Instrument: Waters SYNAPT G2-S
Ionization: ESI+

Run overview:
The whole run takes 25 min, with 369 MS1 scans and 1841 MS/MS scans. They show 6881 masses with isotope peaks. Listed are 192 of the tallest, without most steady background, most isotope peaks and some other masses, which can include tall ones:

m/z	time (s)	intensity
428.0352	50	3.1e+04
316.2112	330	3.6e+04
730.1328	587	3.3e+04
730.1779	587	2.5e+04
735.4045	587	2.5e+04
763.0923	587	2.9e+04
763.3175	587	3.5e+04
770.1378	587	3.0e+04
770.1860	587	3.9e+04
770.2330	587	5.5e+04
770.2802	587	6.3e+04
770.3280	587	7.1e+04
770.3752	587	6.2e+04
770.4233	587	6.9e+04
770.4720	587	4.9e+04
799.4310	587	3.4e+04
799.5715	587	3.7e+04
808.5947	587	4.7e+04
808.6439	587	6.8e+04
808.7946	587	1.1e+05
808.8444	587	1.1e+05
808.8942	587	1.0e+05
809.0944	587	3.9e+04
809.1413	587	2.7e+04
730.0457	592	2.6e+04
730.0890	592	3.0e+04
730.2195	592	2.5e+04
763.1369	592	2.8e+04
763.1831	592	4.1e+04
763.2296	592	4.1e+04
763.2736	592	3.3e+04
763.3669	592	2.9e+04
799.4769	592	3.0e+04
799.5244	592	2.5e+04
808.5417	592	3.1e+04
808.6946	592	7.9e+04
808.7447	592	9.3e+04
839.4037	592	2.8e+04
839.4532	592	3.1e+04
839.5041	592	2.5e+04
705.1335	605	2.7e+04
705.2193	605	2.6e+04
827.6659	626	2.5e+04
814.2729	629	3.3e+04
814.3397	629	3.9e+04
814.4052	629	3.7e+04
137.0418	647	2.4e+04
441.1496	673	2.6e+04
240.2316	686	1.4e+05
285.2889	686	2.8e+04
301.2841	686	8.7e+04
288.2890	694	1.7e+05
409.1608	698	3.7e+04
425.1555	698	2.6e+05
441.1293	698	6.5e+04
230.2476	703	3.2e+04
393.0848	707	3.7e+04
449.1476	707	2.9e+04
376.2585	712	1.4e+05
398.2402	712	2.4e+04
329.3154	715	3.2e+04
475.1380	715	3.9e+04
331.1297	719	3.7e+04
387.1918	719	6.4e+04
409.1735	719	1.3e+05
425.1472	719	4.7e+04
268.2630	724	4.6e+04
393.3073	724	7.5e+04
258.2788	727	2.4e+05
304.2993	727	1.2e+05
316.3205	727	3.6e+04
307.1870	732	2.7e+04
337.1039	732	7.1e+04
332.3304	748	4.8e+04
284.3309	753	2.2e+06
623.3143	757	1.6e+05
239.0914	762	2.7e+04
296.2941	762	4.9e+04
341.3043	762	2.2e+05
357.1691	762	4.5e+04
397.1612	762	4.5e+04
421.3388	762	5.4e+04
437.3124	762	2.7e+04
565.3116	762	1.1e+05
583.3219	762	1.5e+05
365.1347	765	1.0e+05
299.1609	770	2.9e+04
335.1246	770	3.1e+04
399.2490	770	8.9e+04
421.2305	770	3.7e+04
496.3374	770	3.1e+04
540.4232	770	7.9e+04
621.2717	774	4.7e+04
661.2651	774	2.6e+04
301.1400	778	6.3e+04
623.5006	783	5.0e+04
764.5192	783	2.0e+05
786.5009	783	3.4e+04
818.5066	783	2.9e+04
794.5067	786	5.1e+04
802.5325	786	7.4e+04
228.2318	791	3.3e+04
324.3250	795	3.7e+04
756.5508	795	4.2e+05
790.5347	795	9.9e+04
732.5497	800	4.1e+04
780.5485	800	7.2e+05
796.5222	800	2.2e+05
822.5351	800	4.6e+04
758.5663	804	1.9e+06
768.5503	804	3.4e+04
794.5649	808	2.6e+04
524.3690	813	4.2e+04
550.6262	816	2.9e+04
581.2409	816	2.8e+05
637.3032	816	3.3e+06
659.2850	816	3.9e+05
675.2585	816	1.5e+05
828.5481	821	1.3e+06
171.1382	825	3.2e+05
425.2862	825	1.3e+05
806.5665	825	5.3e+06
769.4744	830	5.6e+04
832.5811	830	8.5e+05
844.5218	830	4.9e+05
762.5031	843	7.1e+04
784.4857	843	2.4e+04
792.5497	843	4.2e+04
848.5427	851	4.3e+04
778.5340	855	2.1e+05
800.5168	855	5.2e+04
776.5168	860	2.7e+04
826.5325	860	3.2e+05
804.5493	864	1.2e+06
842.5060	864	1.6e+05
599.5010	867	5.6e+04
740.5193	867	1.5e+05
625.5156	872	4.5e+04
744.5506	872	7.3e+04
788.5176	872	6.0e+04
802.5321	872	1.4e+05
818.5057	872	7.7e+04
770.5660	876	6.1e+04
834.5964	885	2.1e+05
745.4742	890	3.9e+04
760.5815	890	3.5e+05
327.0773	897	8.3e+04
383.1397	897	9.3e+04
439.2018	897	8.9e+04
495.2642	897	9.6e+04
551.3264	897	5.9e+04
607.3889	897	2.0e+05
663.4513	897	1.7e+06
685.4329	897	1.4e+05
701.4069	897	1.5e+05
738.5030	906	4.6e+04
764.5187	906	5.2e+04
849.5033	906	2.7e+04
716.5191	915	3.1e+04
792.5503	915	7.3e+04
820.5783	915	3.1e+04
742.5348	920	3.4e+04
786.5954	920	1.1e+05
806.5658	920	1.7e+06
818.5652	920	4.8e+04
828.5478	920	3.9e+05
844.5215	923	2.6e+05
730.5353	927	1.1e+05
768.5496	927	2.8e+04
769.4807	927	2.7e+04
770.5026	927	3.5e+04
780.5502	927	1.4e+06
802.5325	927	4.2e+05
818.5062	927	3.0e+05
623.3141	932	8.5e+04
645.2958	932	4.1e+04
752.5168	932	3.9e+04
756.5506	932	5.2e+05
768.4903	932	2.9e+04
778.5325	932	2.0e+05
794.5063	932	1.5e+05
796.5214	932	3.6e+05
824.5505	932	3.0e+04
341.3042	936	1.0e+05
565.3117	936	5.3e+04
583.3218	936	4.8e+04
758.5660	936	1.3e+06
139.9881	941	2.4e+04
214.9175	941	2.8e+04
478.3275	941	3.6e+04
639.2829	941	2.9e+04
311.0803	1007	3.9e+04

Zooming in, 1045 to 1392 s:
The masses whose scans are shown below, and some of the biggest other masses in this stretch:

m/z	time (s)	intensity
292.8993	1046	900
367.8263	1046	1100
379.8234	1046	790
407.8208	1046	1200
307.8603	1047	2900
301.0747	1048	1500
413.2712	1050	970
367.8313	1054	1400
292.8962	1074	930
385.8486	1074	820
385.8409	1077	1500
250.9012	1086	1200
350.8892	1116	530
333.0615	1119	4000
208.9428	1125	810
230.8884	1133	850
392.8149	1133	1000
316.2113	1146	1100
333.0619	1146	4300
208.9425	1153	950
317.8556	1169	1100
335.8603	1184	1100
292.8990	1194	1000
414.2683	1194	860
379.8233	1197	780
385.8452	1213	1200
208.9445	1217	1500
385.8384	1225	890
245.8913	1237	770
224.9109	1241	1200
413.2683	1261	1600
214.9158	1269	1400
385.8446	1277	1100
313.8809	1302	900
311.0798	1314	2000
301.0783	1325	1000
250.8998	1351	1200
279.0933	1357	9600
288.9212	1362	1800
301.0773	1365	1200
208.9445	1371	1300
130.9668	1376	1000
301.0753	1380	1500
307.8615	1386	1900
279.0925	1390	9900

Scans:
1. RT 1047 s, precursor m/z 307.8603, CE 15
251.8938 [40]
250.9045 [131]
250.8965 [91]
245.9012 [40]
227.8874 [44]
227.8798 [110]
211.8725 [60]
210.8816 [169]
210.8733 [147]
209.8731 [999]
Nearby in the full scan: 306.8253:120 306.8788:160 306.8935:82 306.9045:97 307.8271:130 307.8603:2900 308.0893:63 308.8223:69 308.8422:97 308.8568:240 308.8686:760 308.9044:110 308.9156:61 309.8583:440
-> Reads as inorganic or metal-containing ion.

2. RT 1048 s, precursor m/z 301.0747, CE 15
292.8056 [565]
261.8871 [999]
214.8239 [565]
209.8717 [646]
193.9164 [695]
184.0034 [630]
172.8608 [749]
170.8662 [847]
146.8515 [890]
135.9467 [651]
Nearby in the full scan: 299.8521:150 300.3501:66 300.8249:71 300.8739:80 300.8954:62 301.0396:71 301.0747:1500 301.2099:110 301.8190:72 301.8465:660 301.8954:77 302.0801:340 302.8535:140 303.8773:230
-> Ion formula C18H15NaOP+; adduct and structure open. This ion alone may not settle the call. Much of the strong signal is not assigned to this ion.

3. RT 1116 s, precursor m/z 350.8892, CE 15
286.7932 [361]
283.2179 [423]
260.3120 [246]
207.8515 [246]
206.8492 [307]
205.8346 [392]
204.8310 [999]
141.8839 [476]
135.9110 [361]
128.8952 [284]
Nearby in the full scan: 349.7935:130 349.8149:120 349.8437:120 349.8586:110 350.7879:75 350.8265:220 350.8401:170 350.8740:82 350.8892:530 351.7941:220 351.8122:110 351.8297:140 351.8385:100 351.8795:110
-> Neutral losses: C6H10O4 to 204.8310. No formula scored well. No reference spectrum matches. The spectrum may be mixed.

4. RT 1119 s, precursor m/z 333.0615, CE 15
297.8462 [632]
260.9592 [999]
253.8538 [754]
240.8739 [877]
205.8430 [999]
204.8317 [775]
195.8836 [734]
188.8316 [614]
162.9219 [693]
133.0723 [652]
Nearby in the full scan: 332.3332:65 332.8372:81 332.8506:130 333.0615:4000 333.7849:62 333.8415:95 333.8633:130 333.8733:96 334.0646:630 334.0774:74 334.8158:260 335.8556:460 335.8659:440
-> Tentative composition C12H14N4NaO4S+. This ion alone may not settle the call. Much of the strong signal is not assigned to this ion.

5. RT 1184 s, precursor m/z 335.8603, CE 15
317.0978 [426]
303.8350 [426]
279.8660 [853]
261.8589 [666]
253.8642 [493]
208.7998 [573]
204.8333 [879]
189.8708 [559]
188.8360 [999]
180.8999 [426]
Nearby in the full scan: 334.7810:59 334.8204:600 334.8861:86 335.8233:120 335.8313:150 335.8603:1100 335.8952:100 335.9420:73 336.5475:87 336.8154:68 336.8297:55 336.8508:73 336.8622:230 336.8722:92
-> Neutral losses: CH4O to 303.8350, C2H2O3 to 261.8589. No formula scored well. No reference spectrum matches.

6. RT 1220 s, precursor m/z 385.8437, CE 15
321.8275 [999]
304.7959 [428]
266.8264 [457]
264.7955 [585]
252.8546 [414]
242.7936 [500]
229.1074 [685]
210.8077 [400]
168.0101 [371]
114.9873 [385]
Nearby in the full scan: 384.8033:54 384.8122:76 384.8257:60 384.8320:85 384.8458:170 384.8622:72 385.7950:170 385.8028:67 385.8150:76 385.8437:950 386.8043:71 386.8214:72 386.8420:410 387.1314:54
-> Neutral losses: CH2O2 + H2O to 321.8275. No formula scored well. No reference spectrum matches.

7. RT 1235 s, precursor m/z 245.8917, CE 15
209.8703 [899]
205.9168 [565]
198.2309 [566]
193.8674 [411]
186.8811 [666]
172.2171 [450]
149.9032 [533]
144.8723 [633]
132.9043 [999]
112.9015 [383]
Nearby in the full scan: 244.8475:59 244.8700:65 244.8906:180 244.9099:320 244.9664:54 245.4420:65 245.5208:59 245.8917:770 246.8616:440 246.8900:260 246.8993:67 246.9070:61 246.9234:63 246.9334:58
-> Neutral losses: 2 H2O to 209.8703. No formula scored well. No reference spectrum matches.

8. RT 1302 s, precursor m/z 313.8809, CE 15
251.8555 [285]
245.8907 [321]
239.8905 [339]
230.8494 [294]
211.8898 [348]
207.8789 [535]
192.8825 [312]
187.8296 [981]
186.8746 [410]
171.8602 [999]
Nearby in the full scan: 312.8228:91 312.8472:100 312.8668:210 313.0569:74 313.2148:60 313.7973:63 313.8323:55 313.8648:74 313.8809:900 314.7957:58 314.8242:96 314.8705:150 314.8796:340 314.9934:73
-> No formula scored well. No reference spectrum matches.

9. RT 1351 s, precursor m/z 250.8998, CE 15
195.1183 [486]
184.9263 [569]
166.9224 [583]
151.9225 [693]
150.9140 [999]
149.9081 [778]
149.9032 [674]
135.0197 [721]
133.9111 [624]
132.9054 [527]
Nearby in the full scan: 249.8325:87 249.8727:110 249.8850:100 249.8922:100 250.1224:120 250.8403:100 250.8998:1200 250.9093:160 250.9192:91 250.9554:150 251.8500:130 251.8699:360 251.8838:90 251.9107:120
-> No formula scored well. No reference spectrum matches.

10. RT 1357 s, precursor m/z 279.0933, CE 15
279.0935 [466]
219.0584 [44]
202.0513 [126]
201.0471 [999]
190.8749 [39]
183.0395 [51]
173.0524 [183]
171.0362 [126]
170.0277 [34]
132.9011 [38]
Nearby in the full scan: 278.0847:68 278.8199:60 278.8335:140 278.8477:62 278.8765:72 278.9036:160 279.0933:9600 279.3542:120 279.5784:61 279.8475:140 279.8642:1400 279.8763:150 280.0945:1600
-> Tentatively Triphenylphosphine oxide, O=P(c1ccccc1)(c1ccccc1)c1ccccc1 (C18H15OP, [M+H]+). A better scan would help confirm this.
Peak formulas, by exact mass:
- 279.0935 precursor
- 201.0471 C12H10OP+
Ranked candidates for C18H15OP [M+H]+:
- 0.58 Triphenylphosphine oxide, O=P(c1ccccc1)(c1ccccc1)c1ccccc1
- 0.42 something else

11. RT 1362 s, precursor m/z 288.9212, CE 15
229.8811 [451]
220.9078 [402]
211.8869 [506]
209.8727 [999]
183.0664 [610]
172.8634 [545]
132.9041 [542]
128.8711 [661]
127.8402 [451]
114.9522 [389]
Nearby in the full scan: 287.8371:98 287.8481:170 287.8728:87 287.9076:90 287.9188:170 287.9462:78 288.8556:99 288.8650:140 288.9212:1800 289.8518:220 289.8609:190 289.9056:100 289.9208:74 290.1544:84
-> No formula scored well. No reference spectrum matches.

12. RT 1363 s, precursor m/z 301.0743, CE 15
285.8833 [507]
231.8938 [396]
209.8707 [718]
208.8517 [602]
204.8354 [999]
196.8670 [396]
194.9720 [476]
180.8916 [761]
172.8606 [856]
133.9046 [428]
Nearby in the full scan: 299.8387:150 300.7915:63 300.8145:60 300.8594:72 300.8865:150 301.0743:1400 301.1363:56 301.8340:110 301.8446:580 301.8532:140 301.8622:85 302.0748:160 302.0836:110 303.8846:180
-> Ion formula C18H15NaOP+; adduct and structure open. This ion alone may not settle the call. Much of the strong signal is not assigned to this ion.

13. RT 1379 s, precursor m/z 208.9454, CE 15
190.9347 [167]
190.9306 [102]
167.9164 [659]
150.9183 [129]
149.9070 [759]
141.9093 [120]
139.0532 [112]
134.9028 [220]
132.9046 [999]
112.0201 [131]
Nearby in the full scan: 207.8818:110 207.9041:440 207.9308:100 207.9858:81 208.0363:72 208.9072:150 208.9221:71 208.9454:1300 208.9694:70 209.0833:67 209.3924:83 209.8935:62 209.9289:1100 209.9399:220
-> Reads as inorganic or metal-containing ion.

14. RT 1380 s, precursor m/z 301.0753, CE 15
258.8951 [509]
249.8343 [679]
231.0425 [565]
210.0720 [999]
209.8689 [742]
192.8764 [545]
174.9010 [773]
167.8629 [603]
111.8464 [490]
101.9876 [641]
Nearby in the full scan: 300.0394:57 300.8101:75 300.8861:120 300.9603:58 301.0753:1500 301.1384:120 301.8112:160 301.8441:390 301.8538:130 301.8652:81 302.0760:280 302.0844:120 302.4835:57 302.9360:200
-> Ion formula C18H15NaOP+; adduct and structure open. This ion alone may not settle the call. Much of the strong signal is not assigned to this ion.

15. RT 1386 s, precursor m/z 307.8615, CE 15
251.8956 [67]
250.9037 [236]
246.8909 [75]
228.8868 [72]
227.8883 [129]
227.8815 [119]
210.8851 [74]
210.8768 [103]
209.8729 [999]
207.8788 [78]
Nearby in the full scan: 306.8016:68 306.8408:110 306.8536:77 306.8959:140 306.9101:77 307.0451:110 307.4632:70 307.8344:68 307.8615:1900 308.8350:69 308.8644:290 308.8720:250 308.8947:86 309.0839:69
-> Reads as inorganic or metal-containing ion.

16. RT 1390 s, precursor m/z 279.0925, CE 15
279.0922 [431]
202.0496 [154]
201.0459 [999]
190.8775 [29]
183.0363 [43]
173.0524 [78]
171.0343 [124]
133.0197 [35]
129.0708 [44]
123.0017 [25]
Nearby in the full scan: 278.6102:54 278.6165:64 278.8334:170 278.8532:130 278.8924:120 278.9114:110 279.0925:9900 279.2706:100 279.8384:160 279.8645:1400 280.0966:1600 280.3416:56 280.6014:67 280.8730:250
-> Tentatively Triphenylphosphine oxide, O=P(c1ccccc1)(c1ccccc1)c1ccccc1 (C18H15OP, [M+H]+). A better scan would help confirm this.
Peak formulas, by exact mass:
- 279.0922 precursor
- 201.0459 C12H10OP+
Ranked candidates for C18H15OP [M+H]+:
- 0.58 Triphenylphosphine oxide, O=P(c1ccccc1)(c1ccccc1)c1ccccc1
- 0.42 something else

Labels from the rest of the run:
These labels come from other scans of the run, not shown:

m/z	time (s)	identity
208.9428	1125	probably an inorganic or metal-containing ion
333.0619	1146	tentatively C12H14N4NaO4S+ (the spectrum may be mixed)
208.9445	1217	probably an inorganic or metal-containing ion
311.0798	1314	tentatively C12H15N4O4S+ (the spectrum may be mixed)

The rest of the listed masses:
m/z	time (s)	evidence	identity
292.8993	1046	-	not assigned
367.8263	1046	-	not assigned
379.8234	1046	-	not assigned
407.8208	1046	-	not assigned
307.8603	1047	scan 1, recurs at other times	probably an inorganic or metal-containing ion (perhaps background, or a peak's tail)
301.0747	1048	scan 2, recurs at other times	probably C18H15NaOP+ (the spectrum may be mixed) (perhaps background, or a peak's tail)
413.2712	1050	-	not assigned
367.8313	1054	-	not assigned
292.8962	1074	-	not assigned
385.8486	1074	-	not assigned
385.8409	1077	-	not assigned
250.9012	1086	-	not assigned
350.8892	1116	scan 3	not assigned
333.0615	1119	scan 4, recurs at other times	tentatively C12H14N4NaO4S+ (the spectrum may be mixed) (perhaps background, or a peak's tail)
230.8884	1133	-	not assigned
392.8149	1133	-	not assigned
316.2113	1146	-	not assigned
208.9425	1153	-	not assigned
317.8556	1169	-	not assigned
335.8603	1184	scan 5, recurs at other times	not assigned (perhaps background, or a peak's tail)
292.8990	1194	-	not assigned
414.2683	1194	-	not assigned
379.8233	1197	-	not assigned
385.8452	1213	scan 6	not assigned
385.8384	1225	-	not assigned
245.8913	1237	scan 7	not assigned
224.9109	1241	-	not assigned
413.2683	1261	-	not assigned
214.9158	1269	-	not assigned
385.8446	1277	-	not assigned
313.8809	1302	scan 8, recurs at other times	not assigned (perhaps background, or a peak's tail)
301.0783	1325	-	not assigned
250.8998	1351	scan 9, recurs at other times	not assigned (perhaps background, or a peak's tail)
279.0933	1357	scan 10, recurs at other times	tentatively Triphenylphosphine oxide, C18H15OP [M+H]+, usually a lab contaminant (perhaps background, or a peak's tail)
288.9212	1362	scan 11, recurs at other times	not assigned (perhaps background, or a peak's tail)
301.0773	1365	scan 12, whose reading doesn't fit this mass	not assigned
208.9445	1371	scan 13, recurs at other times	probably an inorganic or metal-containing ion (perhaps background, or a peak's tail)
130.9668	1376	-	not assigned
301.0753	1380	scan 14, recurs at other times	probably C18H15NaOP+ (the spectrum may be mixed) (perhaps background, or a peak's tail)
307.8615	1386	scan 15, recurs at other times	probably an inorganic or metal-containing ion (perhaps background, or a peak's tail)
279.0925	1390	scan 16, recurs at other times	tentatively Triphenylphosphine oxide, C18H15OP [M+H]+, usually a lab contaminant (perhaps background, or a peak's tail)